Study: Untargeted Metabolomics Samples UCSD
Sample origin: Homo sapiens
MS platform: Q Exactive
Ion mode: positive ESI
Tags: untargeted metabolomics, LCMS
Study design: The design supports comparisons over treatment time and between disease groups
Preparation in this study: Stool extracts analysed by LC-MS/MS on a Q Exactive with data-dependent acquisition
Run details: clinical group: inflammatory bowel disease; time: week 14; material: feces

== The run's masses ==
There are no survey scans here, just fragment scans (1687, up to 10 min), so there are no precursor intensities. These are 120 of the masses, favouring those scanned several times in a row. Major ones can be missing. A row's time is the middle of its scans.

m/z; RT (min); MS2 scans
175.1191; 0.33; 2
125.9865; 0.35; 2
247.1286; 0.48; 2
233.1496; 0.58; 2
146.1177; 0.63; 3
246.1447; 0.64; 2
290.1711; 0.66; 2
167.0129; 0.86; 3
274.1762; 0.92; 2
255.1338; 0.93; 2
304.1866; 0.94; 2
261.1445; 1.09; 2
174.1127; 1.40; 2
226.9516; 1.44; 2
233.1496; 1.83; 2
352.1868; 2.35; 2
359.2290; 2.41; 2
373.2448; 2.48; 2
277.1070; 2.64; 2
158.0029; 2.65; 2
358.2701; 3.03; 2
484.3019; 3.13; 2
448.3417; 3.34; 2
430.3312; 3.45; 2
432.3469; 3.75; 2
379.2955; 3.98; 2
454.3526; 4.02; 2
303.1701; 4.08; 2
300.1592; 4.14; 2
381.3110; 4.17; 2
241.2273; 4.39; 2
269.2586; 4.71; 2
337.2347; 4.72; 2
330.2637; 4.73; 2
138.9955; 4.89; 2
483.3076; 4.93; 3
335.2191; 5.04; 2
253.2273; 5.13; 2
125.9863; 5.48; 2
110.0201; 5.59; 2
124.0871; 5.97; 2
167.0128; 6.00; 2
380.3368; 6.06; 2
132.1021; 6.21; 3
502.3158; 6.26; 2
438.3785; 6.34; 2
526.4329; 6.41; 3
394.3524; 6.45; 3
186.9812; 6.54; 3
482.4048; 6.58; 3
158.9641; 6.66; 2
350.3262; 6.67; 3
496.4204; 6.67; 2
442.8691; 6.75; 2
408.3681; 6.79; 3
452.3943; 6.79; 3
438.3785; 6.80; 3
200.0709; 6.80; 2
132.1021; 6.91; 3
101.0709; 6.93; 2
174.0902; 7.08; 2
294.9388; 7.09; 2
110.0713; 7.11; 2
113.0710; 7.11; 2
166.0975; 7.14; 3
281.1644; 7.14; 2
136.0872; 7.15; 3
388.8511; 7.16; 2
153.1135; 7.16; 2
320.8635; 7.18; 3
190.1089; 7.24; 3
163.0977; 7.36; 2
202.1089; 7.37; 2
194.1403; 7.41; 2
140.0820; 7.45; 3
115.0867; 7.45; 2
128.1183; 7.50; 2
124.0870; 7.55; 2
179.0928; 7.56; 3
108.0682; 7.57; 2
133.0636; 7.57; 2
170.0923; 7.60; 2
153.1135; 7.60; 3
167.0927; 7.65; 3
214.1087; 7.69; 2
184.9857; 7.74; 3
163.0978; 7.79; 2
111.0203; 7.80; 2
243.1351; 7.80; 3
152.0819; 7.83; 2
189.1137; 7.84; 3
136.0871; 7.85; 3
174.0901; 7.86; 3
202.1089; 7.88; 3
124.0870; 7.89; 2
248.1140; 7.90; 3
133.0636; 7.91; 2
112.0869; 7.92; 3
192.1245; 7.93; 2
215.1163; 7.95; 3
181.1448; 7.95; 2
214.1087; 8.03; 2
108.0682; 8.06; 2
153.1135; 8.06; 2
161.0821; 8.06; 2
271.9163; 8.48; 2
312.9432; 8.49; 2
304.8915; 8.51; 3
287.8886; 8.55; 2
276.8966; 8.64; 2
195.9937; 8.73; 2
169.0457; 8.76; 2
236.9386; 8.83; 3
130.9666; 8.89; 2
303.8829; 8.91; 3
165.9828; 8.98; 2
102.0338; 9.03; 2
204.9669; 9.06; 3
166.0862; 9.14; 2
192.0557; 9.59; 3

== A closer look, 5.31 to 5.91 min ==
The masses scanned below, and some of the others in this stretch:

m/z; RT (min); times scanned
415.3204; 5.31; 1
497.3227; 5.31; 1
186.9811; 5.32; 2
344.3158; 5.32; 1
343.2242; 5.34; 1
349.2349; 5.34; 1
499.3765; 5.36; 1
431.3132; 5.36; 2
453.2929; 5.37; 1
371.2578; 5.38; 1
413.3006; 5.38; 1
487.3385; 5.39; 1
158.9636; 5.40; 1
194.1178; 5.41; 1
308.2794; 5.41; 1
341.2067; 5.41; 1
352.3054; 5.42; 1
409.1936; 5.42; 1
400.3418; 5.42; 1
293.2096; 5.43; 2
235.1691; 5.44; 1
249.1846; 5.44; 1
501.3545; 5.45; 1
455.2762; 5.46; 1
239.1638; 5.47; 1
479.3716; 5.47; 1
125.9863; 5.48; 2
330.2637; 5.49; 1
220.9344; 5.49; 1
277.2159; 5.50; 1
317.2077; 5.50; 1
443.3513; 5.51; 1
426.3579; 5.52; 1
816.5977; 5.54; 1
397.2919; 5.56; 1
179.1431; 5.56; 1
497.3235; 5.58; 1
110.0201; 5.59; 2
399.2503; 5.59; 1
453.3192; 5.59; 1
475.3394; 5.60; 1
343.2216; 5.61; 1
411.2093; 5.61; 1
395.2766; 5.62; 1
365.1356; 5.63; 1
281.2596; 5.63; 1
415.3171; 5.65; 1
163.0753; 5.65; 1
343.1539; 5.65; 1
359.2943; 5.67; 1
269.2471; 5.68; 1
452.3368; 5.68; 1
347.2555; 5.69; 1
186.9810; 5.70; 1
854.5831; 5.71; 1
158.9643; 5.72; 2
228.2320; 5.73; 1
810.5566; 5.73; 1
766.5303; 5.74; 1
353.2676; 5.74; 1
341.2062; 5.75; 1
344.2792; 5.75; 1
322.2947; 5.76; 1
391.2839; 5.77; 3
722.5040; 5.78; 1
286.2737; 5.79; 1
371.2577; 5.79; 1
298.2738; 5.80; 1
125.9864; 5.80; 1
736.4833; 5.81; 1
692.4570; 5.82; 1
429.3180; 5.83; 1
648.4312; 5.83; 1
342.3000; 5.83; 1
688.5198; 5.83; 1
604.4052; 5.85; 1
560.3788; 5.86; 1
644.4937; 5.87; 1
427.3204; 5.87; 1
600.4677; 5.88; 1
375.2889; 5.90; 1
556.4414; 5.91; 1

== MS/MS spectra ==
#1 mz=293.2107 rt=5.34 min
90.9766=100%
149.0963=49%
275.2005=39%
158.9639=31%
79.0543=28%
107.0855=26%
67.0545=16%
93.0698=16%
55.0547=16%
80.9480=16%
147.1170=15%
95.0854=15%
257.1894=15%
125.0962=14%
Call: The ion is C18H29O3+.
Peak assignments:
  55.0547 C4H7+
  67.0545 C5H7+
  79.0543 C6H7+
  93.0698 C7H9+
  95.0854 C7H11+
  107.0855 C8H11+
  125.0962 C8H13O+
  147.1170 C11H15+
  149.0963 C10H13O+
  257.1894 C18H25O+ (loss of 2 H2O)
  275.2005 C18H27O2+ (loss of H2O)

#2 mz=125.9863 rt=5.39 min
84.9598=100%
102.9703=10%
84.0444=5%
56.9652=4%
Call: Probably not a sample metabolite as such: calcium adduct ion, CaC3H4NO2+.

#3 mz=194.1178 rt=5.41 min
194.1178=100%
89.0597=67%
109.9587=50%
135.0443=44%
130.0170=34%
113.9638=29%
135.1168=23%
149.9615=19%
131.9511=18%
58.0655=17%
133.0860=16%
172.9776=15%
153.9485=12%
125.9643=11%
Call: Tentative composition C11H16NO2+.

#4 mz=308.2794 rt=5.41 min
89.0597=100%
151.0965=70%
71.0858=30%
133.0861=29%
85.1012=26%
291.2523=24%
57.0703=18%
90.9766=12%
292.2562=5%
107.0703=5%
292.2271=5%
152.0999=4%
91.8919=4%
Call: Ion C16H38NO4+, likely [M+NH4]+ of C16H34O4; structure open. Class: Organooxygen compounds.
Peak assignments:
  57.0703 C4H9+
  71.0858 C5H11+
  85.1012 C6H13+
  107.0703 C4H11O3+
  151.0965 C6H15O4+
  291.2523 C16H35O4+ (loss of NH3)
Structure candidates for C16H34O4 [M+NH4]+, most likely first:
  2-[2-(2-decoxyethoxy)ethoxy]ethanol, CCCCCCCCCCOCCOCCOCCO, p=0.49
  2-[2-[2-(8-methylnonoxy)ethoxy]ethoxy]ethanol, CC(C)CCCCCCCOCCOCCOCCO, p=0.14
  2-[2-[2-(3-methylnonoxy)ethoxy]ethoxy]ethanol, CCCCCCC(C)CCOCCOCCOCCO, p=0.06
  2-[2-[2-(7-methylnonoxy)ethoxy]ethoxy]ethanol, CCC(C)CCCCCCOCCOCCOCCO, p=0.04
  something else, p=0.27

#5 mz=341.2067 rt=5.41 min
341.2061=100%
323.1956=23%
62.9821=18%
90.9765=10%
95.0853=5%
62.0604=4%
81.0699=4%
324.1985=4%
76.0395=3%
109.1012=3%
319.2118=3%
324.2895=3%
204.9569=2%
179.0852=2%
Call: Tentative composition C17H29N2O5+. This spectrum alone may not be enough to confirm it.
Peak assignments:
  62.0604 C2H8NO+
  76.0395 C2H6NO2+
  81.0699 C6H9+
  95.0853 C7H11+
  109.1012 C8H13+
  179.0852 C14H11+
  323.1956 C17H27N2O4+ (loss of H2O)
  341.2061 C17H29N2O5+ precursor

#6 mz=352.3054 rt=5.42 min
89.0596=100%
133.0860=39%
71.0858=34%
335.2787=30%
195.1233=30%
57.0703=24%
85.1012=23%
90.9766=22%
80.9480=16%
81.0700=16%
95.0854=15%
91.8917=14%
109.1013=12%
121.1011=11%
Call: Ion C18H42NO5+, likely [M+NH4]+ of C18H38O5; structure open. Class: Organooxygen compounds.
Peak assignments:
  57.0703 C4H9+
  71.0858 C5H11+
  81.0700 C6H9+
  85.1012 C6H13+
  95.0854 C7H11+
  109.1013 C8H13+
  121.1011 C9H13+
  195.1233 C8H19O5+
  335.2787 C18H39O5+ (loss of NH3)
Structure candidates for C18H38O5 [M+NH4]+, most likely first:
  2-[2-[2-(2-decoxyethoxy)ethoxy]ethoxy]ethanol, CCCCCCCCCCOCCOCCOCCOCCO, p=0.44
  2-[2-[2-[2-(8-methylnonoxy)ethoxy]ethoxy]ethoxy]ethanol, CC(C)CCCCCCCOCCOCCOCCOCCO, p=0.04
  something else, p=0.52

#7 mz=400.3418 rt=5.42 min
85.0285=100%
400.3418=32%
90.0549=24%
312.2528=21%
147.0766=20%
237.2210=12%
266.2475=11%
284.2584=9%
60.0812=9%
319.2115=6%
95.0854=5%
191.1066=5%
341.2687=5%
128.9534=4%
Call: Level 3: CAR 16:0 | C23H45NO4 | [M+H]+.
Peak assignments:
  60.0812 C3H10N+
  85.0285 C4H5O2+
  90.0549 C3H8NO2+
  95.0854 C7H11+
  191.1066 C12H15O2+
  237.2210 C16H29O+
  266.2475 C17H32NO+
  284.2584 C17H34NO2+
  312.2528 C18H34NO3+ (loss of C5H12O)
  341.2687 C20H37O4+ (loss of C3H9N)
  400.3418 C23H46NO4+ precursor

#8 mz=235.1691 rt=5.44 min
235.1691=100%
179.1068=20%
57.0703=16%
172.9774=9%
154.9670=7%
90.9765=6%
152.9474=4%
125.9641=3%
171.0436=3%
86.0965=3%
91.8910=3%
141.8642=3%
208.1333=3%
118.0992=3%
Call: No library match. Formula: undetermined. Losses from the precursor: C4H8 to 179.1068. Low-mass fragments fit 86.0965 C5H12N+, 57.0703 C4H9+.

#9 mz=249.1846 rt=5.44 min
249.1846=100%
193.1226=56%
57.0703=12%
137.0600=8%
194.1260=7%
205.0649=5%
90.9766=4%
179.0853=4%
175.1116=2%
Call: Likely 3',5'-Bis(tert-butyl)-4'-hydroxyacetophenone, CC(=O)c1cc(C(C)(C)C)c(O)c(C(C)(C)C)c1 (C16H24O2, [M+H]+).
Peak assignments:
  57.0703 C4H9+ from *C(C)(C)C
  137.0600 C8H9O2+
  175.1116 C12H15O+ (loss of C4H10O)
  193.1226 C12H17O2+ from *c1cc(C(C)=O)cc(C(C)(C)C)c1O
  249.1846 C16H25O2+ precursor
Structure candidates for C16H24O2 [M+H]+, most likely first:
  3',5'-Bis(tert-butyl)-4'-hydroxyacetophenone, CC(=O)c1cc(C(C)(C)C)c(O)c(C(C)(C)C)c1, p=0.73
  1-(3,5-ditert-butyl-2-hydroxyphenyl)ethanone, CC(=O)c1cc(C(C)(C)C)cc(C(C)(C)C)c1O, p=0.03
  7-tert-butyl-2,2,8-trimethyl-3,4-dihydrochromen-6-ol, Cc1c2c(cc(O)c1C(C)(C)C)CCC(C)(C)O2, p=0.03
  something else, p=0.21

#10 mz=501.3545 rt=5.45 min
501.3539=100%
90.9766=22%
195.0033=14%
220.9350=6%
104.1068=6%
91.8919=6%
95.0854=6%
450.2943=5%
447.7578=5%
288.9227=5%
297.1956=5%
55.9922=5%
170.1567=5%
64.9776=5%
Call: The ion is C29H50NaO5+. This ion alone may not settle the call.

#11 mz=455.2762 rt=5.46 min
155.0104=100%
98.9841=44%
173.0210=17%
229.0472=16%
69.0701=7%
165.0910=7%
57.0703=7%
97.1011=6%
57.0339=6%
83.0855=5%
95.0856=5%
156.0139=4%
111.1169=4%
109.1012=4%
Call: The ion is C21H44O8P+. Class: Glycerophospholipids.
Peak assignments:
  57.0339 C3H5O+
  57.0703 C4H9+
  69.0701 C5H9+
  83.0855 C6H11+
  95.0856 C7H11+
  97.1011 C7H13+
  98.9841 H4O4P+
  109.1012 C8H13+
  111.1169 C8H15+
  155.0104 C3H8O5P+
  165.0910 C10H13O2+
  173.0210 C3H10O6P+
  229.0472 C6H14O7P+

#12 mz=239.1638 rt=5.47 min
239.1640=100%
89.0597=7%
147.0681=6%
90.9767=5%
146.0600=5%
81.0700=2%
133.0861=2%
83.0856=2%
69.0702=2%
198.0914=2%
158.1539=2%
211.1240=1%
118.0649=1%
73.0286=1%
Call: The ion is C14H23O3+. This scan alone may not settle the call.

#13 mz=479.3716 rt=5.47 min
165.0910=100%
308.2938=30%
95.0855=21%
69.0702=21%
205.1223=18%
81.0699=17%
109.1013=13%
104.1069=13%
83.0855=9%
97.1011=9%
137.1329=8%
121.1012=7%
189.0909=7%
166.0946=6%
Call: [M+H]+ of C29H50O5; a weak lead is Cc1c(C)c2c(c(C)c1O)CCC(C)(CCCC(C)CCCC(C)(O)CCC(O)C(C)(C)O)O2 or something close to it. Class: Prenol lipids.
Peak assignments:
  69.0702 C5H9+
  81.0699 C6H9+
  83.0855 C6H11+
  95.0855 C7H11+
  97.1011 C7H13+
  109.1013 C8H13+
  121.1012 C9H13+
  137.1329 C10H17+
  165.0910 C10H13O2+
  189.0909 C12H13O2+
  205.1223 C13H17O2+
Structure candidates for C29H50O5 [M+H]+, most likely first:
  Cc1c(C)c2c(c(C)c1O)CCC(C)(CCCC(C)CCCC(C)(O)CCC(O)C(C)(C)O)O2, p=0.11
  CCC(O)C(O)CCC(C)(O)CCCC(C)CCCC1(C)CCc2c(C)c(O)c(C)c(C)c2O1, p=0.06
  Cc1c(C)c2c(c(C)c1O)CCC(C)(CCCC(CO)CCCC(CO)CCCC(C)CO)O2, p=0.04
  something else, p=0.79

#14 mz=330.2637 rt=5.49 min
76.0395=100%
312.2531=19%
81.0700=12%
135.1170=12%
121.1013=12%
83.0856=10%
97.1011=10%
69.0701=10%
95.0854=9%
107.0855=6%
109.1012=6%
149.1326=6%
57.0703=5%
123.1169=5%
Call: Neutral formula C18H35NO4 ([M+H]+); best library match 3-hydroxyhexadecanoyl glycine, SMILES CCCCCCCCCCCCCC(O)CC(=O)NCC(=O)O. Chain, branch and double-bond positions are not determined. Belongs to Organic acids and derivatives > Carboxylic acids and derivatives.
Peak assignments:
  57.0703 C4H9+
  69.0701 C5H9+
  76.0395 C2H6NO2+
  81.0700 C6H9+
  83.0856 C6H11+
  95.0854 C7H11+
  97.1011 C7H13+
  107.0855 C8H11+
  109.1012 C8H13+
  121.1013 C9H13+
  123.1169 C9H15+
  135.1170 C10H15+
  149.1326 C11H17+
  312.2531 C18H34NO3+ (loss of H2O)

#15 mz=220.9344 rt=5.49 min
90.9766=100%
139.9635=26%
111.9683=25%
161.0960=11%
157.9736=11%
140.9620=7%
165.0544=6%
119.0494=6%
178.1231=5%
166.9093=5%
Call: Likely inorganic or metal-containing ion.

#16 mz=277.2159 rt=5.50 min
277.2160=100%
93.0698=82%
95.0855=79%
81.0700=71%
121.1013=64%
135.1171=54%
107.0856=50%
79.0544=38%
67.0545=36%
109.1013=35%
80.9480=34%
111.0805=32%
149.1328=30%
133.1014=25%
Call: The ion is C18H29O2+.
Peak assignments:
  67.0545 C5H7+
  79.0544 C6H7+
  81.0700 C6H9+
  93.0698 C7H9+
  95.0855 C7H11+
  107.0856 C8H11+
  109.1013 C8H13+
  111.0805 C7H11O+
  121.1013 C9H13+
  133.1014 C10H13+
  135.1171 C10H15+
  149.1328 C11H17+
  277.2160 C18H29O2+ precursor

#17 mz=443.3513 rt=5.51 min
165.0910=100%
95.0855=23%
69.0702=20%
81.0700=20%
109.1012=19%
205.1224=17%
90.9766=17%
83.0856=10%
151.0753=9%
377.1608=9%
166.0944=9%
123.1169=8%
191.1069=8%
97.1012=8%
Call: Elutes with scan 13, and the two masses fit one molecule, C29H50O5, as [M+H]+ there and [M+H-2H2O]+ here. So this ion is probably C29H47O3+.
Peak assignments:
  69.0702 C5H9+
  81.0700 C6H9+
  83.0856 C6H11+
  95.0855 C7H11+
  97.1012 C7H13+
  109.1012 C8H13+
  123.1169 C9H15+
  151.0753 C9H11O2+
  165.0910 C10H13O2+
  191.1069 C12H15O2+
  205.1224 C13H17O2+
Structure candidates, most likely first:
  13'-carboxy-alpha-tocopherol, Cc1c(C)c2c(c(C)c1O)CCC(C)(CCCC(C)CCCC(C)CCCC(C)C(=O)O)O2 as [M+H-H2O]+, p=0.17
  CC(C)=CCCC(C)=CCCC(C)=CCCC(C)(O)CCc1c(C)c(O)c(C)c(C)c1O as [M+H]+, p=0.06
  CC(C=O)=CCCC(C)CCCC(C)CCCC1(C)CCc2c(C)c(O)c(C)c(C)c2O1 as [M+H]+ (in silico), p=0.04
  something else, p=0.73

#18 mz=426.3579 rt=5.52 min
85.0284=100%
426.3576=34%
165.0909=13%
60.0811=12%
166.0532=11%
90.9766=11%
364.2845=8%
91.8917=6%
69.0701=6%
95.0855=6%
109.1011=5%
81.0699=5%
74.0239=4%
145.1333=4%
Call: The ion is C25H48NO4+. Class: Fatty Acyls.
Peak assignments:
  60.0811 C3H10N+
  69.0701 C5H9+
  74.0239 C2H4NO2+
  81.0699 C6H9+
  85.0284 C4H5O2+
  95.0855 C7H11+
  109.1011 C8H13+
  165.0909 C10H13O2+
  364.2845 C22H38NO3+
  426.3576 C25H48NO4+ precursor

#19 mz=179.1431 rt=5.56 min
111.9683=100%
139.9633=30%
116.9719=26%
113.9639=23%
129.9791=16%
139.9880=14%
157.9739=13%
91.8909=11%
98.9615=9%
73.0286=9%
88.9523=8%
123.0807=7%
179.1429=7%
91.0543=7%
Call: Tentative composition C12H19O+. This spectrum alone may not be enough to confirm it. Some main peaks are unassigned, so the spectrum may be mixed.

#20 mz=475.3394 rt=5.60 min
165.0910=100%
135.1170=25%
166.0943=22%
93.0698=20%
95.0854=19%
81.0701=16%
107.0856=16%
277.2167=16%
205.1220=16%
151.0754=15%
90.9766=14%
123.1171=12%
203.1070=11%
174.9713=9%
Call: The ion is C29H47O5+. Class: Prenol lipids.
Peak assignments:
  81.0701 C6H9+
  93.0698 C7H9+
  95.0854 C7H11+
  107.0856 C8H11+
  123.1171 C9H15+
  135.1170 C10H15+
  151.0754 C9H11O2+
  165.0910 C10H13O2+
  203.1070 C13H15O2+
  205.1220 C13H17O2+
  277.2167 C18H29O2+

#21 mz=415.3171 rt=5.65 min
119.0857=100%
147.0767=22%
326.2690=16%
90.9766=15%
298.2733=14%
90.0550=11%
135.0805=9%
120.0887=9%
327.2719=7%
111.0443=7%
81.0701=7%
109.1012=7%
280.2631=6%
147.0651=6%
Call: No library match. Candidate ion formulas, none certain: C22H43N2O5+ 0.25. Low-mass fragments fit 147.0767 C5H11N2O3+, 147.0651 C6H11O4+, 135.0805 C9H11O+, 119.0857 C9H11+, 111.0443 C6H7O2+, 109.1012 C8H13+, 90.0550 C3H8NO2+, 81.0701 C6H9+.

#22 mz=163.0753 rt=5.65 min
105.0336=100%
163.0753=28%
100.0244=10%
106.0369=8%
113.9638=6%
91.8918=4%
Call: The ion is C10H11O2+. May be an in-source fragment.
Peak assignments:
  105.0336 C7H5O+ (loss of C3H6O)
  163.0753 C10H11O2+ precursor

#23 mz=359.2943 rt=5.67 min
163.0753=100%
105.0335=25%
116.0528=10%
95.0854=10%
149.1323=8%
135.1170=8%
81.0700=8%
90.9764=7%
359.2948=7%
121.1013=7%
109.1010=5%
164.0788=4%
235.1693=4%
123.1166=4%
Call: The ion is C24H39O2+.
Peak assignments:
  81.0700 C6H9+
  95.0854 C7H11+
  105.0335 C7H5O+
  109.1010 C8H13+
  121.1013 C9H13+
  123.1166 C9H15+
  135.1170 C10H15+
  149.1323 C11H17+
  163.0753 C10H11O2+
  235.1693 C15H23O2+
  359.2948 C24H39O2+ precursor
Structure candidates for C24H38O2 [M+H]+, most likely first:
  1-Phenyloctadecane-1,3-dione, CCCCCCCCCCCCCCCC(=O)CC(=O)c1ccccc1, p=0.45
  [(E)-heptadec-1-enyl] benzoate, CCCCCCCCCCCCCCCC=COC(=O)c1ccccc1, p=0.04
  something else, p=0.51

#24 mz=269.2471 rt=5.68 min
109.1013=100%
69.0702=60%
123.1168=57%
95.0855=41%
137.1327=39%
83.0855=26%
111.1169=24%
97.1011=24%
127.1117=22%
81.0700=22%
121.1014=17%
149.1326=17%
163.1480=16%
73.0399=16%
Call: Ion C17H33O2+, likely [M+H]+ of C17H32O2; structure open.
Peak assignments:
  69.0702 C5H9+
  81.0700 C6H9+
  83.0855 C6H11+
  95.0855 C7H11+
  97.1011 C7H13+
  109.1013 C8H13+
  111.1169 C8H15+
  121.1014 C9H13+
  123.1168 C9H15+
  127.1117 C8H15O+
  137.1327 C10H17+
Structure candidates for C17H32O2 [M+H]+, most likely first:
  CC(O)CC1C(C)(O)CCC2C(C)(C)CCCC21C, p=0.16
  something else, p=0.84

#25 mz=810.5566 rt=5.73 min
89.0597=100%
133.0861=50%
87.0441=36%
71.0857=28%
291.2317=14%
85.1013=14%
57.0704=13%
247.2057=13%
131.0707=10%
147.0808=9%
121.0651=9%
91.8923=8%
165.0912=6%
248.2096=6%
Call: Ion C41H80NO14+, likely [M+NH4]+ of C41H76O14; structure open. Class: Phenol ethers.
Peak assignments:
  57.0704 C4H9+
  71.0857 C5H11+
  85.1013 C6H13+
  87.0441 C4H7O2+
  89.0597 C4H9O2+
  121.0651 C8H9O+
  131.0707 C6H11O3+
  133.0861 C6H13O3+
  147.0808 C10H11O+
  165.0912 C10H13O2+
  247.2057 C17H27O+
  291.2317 C19H31O2+
Structure candidates for C41H76O14 [M+NH4]+, most likely first:
  CCCCCCCCCc1ccc(OCCOCCOCCOCCOCCOCCOCCOCCOCCOCCOCCOCCOCCO)cc1, p=0.44
  CCCCCC(C)(CC)c1ccc(OCCOCCOCCOCCOCCOCCOCCOCCOCCOCCOCCOCCOCCO)cc1, p=0.04
  CCCCCCC(C)(C)c1ccc(OCCOCCOCCOCCOCCOCCOCCOCCOCCOCCOCCOCCOCCO)cc1, p=0.04
  CCC(C)CCC(CC)c1ccc(OCCOCCOCCOCCOCCOCCOCCOCCOCCOCCOCCOCCOCCO)cc1, p=0.03
  something else, p=0.45

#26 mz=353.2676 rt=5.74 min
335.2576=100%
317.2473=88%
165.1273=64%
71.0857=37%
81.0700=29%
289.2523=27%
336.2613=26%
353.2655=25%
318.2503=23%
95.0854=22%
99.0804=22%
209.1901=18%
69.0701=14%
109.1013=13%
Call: Ion C21H37O4+, likely [M+H]+ of C21H36O4; structure open.
Peak assignments:
  69.0701 C5H9+
  71.0857 C5H11+
  81.0700 C6H9+
  95.0854 C7H11+
  99.0804 C6H11O+
  109.1013 C8H13+
  165.1273 C11H17O+
  209.1901 C14H25O+
  289.2523 C20H33O+ (loss of CH2O2 + H2O)
  317.2473 C21H33O2+ (loss of 2 H2O)
  335.2576 C21H35O3+ (loss of H2O)
  353.2655 C21H37O4+ precursor

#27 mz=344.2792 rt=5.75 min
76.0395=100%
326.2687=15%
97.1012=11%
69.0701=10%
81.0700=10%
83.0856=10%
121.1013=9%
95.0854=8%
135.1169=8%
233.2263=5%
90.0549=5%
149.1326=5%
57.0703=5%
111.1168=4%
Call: The ion is C19H38NO4+. Class: Carboxylic acids and derivatives.
Peak assignments:
  57.0703 C4H9+
  69.0701 C5H9+
  76.0395 C2H6NO2+
  81.0700 C6H9+
  83.0856 C6H11+
  90.0549 C3H8NO2+
  95.0854 C7H11+
  97.1012 C7H13+
  111.1168 C8H15+
  121.1013 C9H13+
  135.1169 C10H15+
  149.1326 C11H17+
  233.2263 C17H29+
  326.2687 C19H36NO3+ (loss of H2O)

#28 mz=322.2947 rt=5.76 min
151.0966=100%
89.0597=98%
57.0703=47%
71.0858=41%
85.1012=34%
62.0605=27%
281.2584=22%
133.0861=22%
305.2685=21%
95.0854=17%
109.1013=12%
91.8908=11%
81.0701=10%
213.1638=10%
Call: The ion is C17H40NO4+. Class: Organooxygen compounds.
Peak assignments:
  57.0703 C4H9+
  71.0858 C5H11+
  81.0701 C6H9+
  85.1012 C6H13+
  95.0854 C7H11+
  109.1013 C8H13+
  151.0966 C6H15O4+
  305.2685 C17H37O4+ (loss of NH3)

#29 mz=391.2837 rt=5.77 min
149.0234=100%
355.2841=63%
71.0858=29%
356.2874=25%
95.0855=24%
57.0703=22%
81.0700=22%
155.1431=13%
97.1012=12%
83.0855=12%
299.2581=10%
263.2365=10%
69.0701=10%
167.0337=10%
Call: Ion C24H39O4+, likely [M+H]+ of C24H38O4; structure open.
Peak assignments:
  57.0703 C4H9+
  69.0701 C5H9+
  71.0858 C5H11+
  81.0700 C6H9+
  83.0855 C6H11+
  95.0855 C7H11+
  97.1012 C7H13+
  149.0234 C8H5O3+
  155.1431 C10H19O+
  167.0337 C8H7O4+
  263.2365 C18H31O+
  299.2581 C18H35O3+ (loss of C6H4O)
Structure candidates for C24H38O4 [M+H]+, most likely first:
  Diisooctyl phthalate, CC(C)CCCCCOC(=O)c1ccccc1C(=O)OCCCCCC(C)C, p=0.06
  Dioctyl Phthalate, CCCCCCCCOC(=O)c1ccccc1C(=O)OCCCCCCCC, p=0.06
  Bis(2-ethylhexyl) terephthalate, CCCCC(CC)COC(=O)c1ccc(C(=O)OCC(CC)CCCC)cc1, p=0.05
  something else, p=0.83

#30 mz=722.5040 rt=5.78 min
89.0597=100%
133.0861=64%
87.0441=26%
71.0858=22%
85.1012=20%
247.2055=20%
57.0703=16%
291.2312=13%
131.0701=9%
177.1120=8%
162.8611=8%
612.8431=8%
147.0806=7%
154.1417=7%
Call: [M+NH4]+ of C37H68O12; a weak lead is CCCCCCCCCc1ccc(OCCOCCOCCOCCOCCOCCOCCOCCOCCOCCOCCO)cc1 or something close to it. Class: Phenol ethers.
Peak assignments:
  57.0703 C4H9+
  71.0858 C5H11+
  85.1012 C6H13+
  87.0441 C4H7O2+
  89.0597 C4H9O2+
  131.0701 C6H11O3+
  133.0861 C6H13O3+
  147.0806 C10H11O+
  177.1120 C8H17O4+
  247.2055 C17H27O+
  291.2312 C19H31O2+
Structure candidates for C37H68O12 [M+NH4]+, most likely first:
  CCCCCCCCCc1ccc(OCCOCCOCCOCCOCCOCCOCCOCCOCCOCCOCCO)cc1, p=0.37
  CCCCCCC(C)(C)c1ccc(OCCOCCOCCOCCOCCOCCOCCOCCOCCOCCOCCO)cc1, p=0.11
  CCC(C)CCC(CC)c1ccc(OCCOCCOCCOCCOCCOCCOCCOCCOCCOCCOCCO)cc1, p=0.06
  something else, p=0.46

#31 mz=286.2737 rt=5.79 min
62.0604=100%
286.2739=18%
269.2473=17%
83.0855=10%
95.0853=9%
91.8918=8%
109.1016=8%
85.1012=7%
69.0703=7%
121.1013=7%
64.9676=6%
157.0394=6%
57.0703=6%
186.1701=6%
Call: Level 3: NAE 15:0 | C17H35NO2 | [M+H]+.
Peak assignments:
  57.0703 C4H9+
  62.0604 C2H8NO+
  69.0703 C5H9+
  83.0855 C6H11+
  85.1012 C6H13+
  95.0853 C7H11+
  109.1016 C8H13+
  121.1013 C9H13+
  269.2473 C17H33O2+ (loss of NH3)
  286.2739 C17H36NO2+ precursor

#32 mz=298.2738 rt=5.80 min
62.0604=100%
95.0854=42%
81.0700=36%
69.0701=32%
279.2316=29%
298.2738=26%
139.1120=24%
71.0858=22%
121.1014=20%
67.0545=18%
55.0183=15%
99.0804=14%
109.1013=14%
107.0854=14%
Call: [M+H]+ of NAE 16:1, C18H35NO2 (rule-based lipid annotation).
Peak assignments:
  55.0183 C3H3O+
  62.0604 C2H8NO+
  67.0545 C5H7+
  69.0701 C5H9+
  71.0858 C5H11+
  81.0700 C6H9+
  95.0854 C7H11+
  99.0804 C6H11O+
  107.0854 C8H11+
  109.1013 C8H13+
  121.1014 C9H13+
  139.1120 C9H15O+
  298.2738 C18H36NO2+ precursor

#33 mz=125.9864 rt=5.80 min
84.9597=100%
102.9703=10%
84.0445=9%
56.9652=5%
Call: Probably not a sample metabolite as such: calcium adduct ion, CaC3H4NO2+.

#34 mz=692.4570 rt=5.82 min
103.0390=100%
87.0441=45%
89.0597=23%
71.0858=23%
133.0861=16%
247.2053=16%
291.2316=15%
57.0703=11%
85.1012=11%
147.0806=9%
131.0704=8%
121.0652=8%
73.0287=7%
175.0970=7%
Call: [M+NH4]+ of C35H62O12; a weak lead is CCCCCCCCCc1ccc(OCCOCCOCCOCCOCCOCCOCCOCCOCCOCC(=O)O)cc1 or something close to it.
Peak assignments:
  57.0703 C4H9+
  71.0858 C5H11+
  73.0287 C3H5O2+
  85.1012 C6H13+
  87.0441 C4H7O2+
  89.0597 C4H9O2+
  103.0390 C4H7O3+
  121.0652 C8H9O+
  131.0704 C6H11O3+
  133.0861 C6H13O3+
  147.0806 C10H11O+
  175.0970 C8H15O4+
  247.2053 C17H27O+
  291.2316 C19H31O2+
Structure candidates for C35H62O12 [M+NH4]+, most likely first:
  CCCCCCCCCc1ccc(OCCOCCOCCOCCOCCOCCOCCOCCOCCOCC(=O)O)cc1, p=0.42
  CCC(C)CCC(CC)c1ccc(OCCOCCOCCOCCOCCOCCOCCOCCOCCOCC(=O)O)cc1, p=0.06
  something else, p=0.52

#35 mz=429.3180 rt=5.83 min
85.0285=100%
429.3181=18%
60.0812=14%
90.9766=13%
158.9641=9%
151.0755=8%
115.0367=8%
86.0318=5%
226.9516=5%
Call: Tentative composition C28H43O3+. What was isolated is the M+2 isotope of that ion.

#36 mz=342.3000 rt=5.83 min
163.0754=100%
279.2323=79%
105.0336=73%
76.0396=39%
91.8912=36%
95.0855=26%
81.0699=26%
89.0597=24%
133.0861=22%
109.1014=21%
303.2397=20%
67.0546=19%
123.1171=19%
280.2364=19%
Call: The ion is C20H40NO3+.
Peak assignments:
  67.0546 C5H7+
  81.0699 C6H9+
  95.0855 C7H11+
  105.0336 C7H5O+
  109.1014 C8H13+
  123.1171 C9H15+
  279.2323 C18H31O2+

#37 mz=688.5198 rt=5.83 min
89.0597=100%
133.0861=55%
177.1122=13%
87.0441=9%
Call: Ion C34H74NO12+, likely [M+NH4]+ of C34H70O12; structure open. Class: Organooxygen compounds.
Peak assignments:
  87.0441 C4H7O2+
  89.0597 C4H9O2+
  133.0861 C6H13O3+
  177.1122 C8H17O4+
Structure candidates for C34H70O12 [M+NH4]+, most likely first:
  CCCCCCCCCCCCOCCOCCOCCOCCOCCOCCOCCOCCOCCOCCOCCO, p=0.36
  CCCCCCCCCCC(C)OCCOCCOCCOCCOCCOCCOCCOCCOCCOCCOCCO (in silico), p=0.04
  something else, p=0.60

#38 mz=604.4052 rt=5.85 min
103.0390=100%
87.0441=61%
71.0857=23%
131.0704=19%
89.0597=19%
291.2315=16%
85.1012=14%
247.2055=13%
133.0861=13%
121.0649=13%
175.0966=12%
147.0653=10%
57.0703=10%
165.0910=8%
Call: [M+NH4]+ of C31H54O10; a weak lead is CCCCCCCCCc1ccc(OCCOCCOCCOCCOCCOCCOCCOCC(=O)O)cc1 or something close to it. Class: Phenol ethers.
Peak assignments:
  57.0703 C4H9+
  71.0857 C5H11+
  85.1012 C6H13+
  87.0441 C4H7O2+
  89.0597 C4H9O2+
  103.0390 C4H7O3+
  121.0649 C8H9O+
  131.0704 C6H11O3+
  133.0861 C6H13O3+
  147.0653 C6H11O4+
  165.0910 C10H13O2+
  175.0966 C8H15O4+
  247.2055 C17H27O+
  291.2315 C19H31O2+
Structure candidates for C31H54O10 [M+NH4]+, most likely first:
  CCCCCCCCCc1ccc(OCCOCCOCCOCCOCCOCCOCCOCC(=O)O)cc1, p=0.39
  CCC(C)CCC(CC)c1ccc(OCCOCCOCCOCCOCCOCCOCCOCC(=O)O)cc1, p=0.05
  CCCCCCC(C)(C)c1ccc(OCCOCCOCCOCCOCCOCCOCCOCC(=O)O)cc1 (in silico), p=0.03
  something else, p=0.53

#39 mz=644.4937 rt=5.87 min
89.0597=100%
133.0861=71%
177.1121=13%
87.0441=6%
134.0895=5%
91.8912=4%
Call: Ion C32H70NO11+, likely [M+NH4]+ of C32H66O11; structure open. Class: Organooxygen compounds.
Peak assignments:
  87.0441 C4H7O2+
  89.0597 C4H9O2+
  133.0861 C6H13O3+
  177.1121 C8H17O4+
Structure candidates for C32H66O11 [M+NH4]+, most likely first:
  CCCCCCCCCCCCOCCOCCOCCOCCOCCOCCOCCOCCOCCOCCO, p=0.37
  CC(C)CC(C)CC(CC(C)C)OCCOCCOCCOCCOCCOCCOCCOCCOCCOCCO, p=0.06
  CCCCCCCCCCC(C)OCCOCCOCCOCCOCCOCCOCCOCCOCCOCCO (in silico), p=0.04
  something else, p=0.53

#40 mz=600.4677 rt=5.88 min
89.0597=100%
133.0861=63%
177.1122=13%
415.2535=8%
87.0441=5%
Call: [M+NH4]+ of C30H62O10; probably Polidocanol, CCCCCCCCCCCCOCCOCCOCCOCCOCCOCCOCCOCCOCCO or a near isomer. Class: Organooxygen compounds.
Peak assignments:
  87.0441 C4H7O2+
  89.0597 C4H9O2+
  133.0861 C6H13O3+
  177.1122 C8H17O4+
  415.2535 C18H39O10+

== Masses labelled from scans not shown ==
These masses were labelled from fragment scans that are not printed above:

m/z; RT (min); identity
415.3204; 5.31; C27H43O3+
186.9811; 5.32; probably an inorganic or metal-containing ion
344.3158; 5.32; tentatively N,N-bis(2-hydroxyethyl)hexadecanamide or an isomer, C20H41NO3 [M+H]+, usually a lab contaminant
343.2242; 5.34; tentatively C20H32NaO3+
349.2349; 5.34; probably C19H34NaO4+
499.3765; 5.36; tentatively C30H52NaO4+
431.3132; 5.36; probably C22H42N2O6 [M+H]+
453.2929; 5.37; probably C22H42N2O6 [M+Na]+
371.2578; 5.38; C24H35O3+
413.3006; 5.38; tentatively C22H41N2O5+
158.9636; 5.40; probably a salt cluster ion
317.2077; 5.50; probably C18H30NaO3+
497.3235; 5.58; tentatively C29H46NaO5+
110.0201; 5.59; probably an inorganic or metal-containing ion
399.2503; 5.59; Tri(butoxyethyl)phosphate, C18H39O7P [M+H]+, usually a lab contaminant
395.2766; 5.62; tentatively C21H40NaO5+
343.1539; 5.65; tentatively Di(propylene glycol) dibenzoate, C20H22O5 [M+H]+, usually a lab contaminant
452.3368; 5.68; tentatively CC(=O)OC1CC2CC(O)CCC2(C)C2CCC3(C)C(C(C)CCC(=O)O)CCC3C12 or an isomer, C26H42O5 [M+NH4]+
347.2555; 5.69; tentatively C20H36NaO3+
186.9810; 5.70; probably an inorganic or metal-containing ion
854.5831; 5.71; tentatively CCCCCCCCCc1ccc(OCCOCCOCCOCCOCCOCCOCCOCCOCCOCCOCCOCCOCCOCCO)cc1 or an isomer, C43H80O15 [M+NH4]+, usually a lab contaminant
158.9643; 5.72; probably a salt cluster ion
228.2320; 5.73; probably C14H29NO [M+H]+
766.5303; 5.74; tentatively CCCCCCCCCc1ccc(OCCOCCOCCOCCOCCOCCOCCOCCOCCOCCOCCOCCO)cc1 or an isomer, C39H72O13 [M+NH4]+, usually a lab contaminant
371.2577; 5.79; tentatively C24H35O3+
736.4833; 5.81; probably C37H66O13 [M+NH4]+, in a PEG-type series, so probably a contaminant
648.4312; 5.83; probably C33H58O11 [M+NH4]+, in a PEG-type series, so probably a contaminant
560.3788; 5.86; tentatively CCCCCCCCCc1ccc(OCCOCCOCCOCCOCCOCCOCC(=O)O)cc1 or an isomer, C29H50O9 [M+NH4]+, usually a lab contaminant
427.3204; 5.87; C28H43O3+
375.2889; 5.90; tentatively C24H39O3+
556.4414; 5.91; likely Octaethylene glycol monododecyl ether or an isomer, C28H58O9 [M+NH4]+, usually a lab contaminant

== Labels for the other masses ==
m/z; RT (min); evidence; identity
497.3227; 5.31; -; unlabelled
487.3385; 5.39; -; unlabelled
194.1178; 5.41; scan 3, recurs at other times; tentatively C11H16NO2+ (perhaps background, or a peak's tail)
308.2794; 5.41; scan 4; probably C16H34O4 [M+NH4]+
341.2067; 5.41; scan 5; tentatively C17H29N2O5+
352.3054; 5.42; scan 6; probably C18H38O5 [M+NH4]+
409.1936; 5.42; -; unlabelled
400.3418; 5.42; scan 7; CAR 16:0, C23H45NO4 [M+H]+
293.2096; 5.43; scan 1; C18H29O3+
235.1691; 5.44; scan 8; unlabelled
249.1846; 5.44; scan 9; likely 3',5'-Bis(tert-butyl)-4'-hydroxyacetophenone, C16H24O2 [M+H]+, usually a lab contaminant
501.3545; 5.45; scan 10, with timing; probably [M+Na]+ of the molecule that gives 479.3716 (C29H50O5)
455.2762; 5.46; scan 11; C21H44O8P+
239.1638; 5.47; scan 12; probably C14H23O3+
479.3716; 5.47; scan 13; tentatively Cc1c(C)c2c(c(C)c1O)CCC(C)(CCCC(C)CCCC(C)(O)CCC(O)C(C)(C)O)O2 or an isomer, C29H50O5 [M+H]+
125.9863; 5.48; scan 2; probably a calcium adduct ion
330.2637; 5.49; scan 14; putatively 3-hydroxyhexadecanoyl glycine or an isomer, C18H35NO4 [M+H]+
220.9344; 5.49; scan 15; probably an inorganic or metal-containing ion
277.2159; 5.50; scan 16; C18H29O2+
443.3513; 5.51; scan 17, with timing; probably [M+H-2H2O]+ of the molecule that gives 479.3716 (C29H50O5)
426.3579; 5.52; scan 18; C25H48NO4+
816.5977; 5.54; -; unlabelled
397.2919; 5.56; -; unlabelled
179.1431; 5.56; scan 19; tentatively C12H19O+ (the spectrum may be mixed)
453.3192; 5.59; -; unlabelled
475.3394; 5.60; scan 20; C29H47O5+
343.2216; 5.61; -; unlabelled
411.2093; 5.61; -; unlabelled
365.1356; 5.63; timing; probably [M+Na]+ of the molecule that gives 343.1539 (tentatively Di(propylene glycol) dibenzoate), usually a lab contaminant
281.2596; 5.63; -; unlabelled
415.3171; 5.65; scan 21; unlabelled
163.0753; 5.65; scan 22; C10H11O2+
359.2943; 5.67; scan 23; C24H39O2+
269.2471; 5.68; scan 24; probably C17H32O2 [M+H]+
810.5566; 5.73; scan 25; probably C41H76O14 [M+NH4]+
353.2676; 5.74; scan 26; probably C21H36O4 [M+H]+
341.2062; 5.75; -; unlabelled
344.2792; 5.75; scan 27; C19H38NO4+
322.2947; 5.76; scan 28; C17H40NO4+
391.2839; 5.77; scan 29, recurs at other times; probably C24H38O4 [M+H]+ (perhaps background, or a peak's tail)
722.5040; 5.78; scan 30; tentatively CCCCCCCCCc1ccc(OCCOCCOCCOCCOCCOCCOCCOCCOCCOCCOCCO)cc1 or an isomer, C37H68O12 [M+NH4]+, usually a lab contaminant
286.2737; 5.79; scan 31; NAE 15:0, C17H35NO2 [M+H]+
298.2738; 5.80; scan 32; NAE 16:1, C18H35NO2 [M+H]+
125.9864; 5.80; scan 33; probably a calcium adduct ion
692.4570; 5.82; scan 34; tentatively CCCCCCCCCc1ccc(OCCOCCOCCOCCOCCOCCOCCOCCOCCOCC(=O)O)cc1 or an isomer, C35H62O12 [M+NH4]+, usually a lab contaminant
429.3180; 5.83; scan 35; perhaps an isotope peak of C28H43O3+
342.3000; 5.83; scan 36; C20H40NO3+
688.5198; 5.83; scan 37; probably C34H70O12 [M+NH4]+, in a PEG-type series, so probably a contaminant
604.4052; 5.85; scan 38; tentatively CCCCCCCCCc1ccc(OCCOCCOCCOCCOCCOCCOCCOCC(=O)O)cc1 or an isomer, C31H54O10 [M+NH4]+, usually a lab contaminant
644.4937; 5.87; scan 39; probably C32H66O11 [M+NH4]+, in a PEG-type series, so probably a contaminant
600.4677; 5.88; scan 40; likely Polidocanol or an isomer, C30H62O10 [M+NH4]+, usually a lab contaminant

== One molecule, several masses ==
- At 5.47 min, 3 masses probably come from one molecule, tentatively Cc1c(C)c2c(c(C)c1O)CCC(C)(CCCC(C)CCCC(C)(O)CCC(O)C(C)(C)O)O2 or an isomer (C29H50O5): 479.3716 [M+H]+, 501.3545 [M+Na]+ and 443.3513 [M+H-2H2O]+.
- At 5.65 min, 2 masses probably come from one molecule, tentatively Di(propylene glycol) dibenzoate (C20H22O5), usually a lab contaminant: 343.1539 [M+H]+ and 365.1356 [M+Na]+.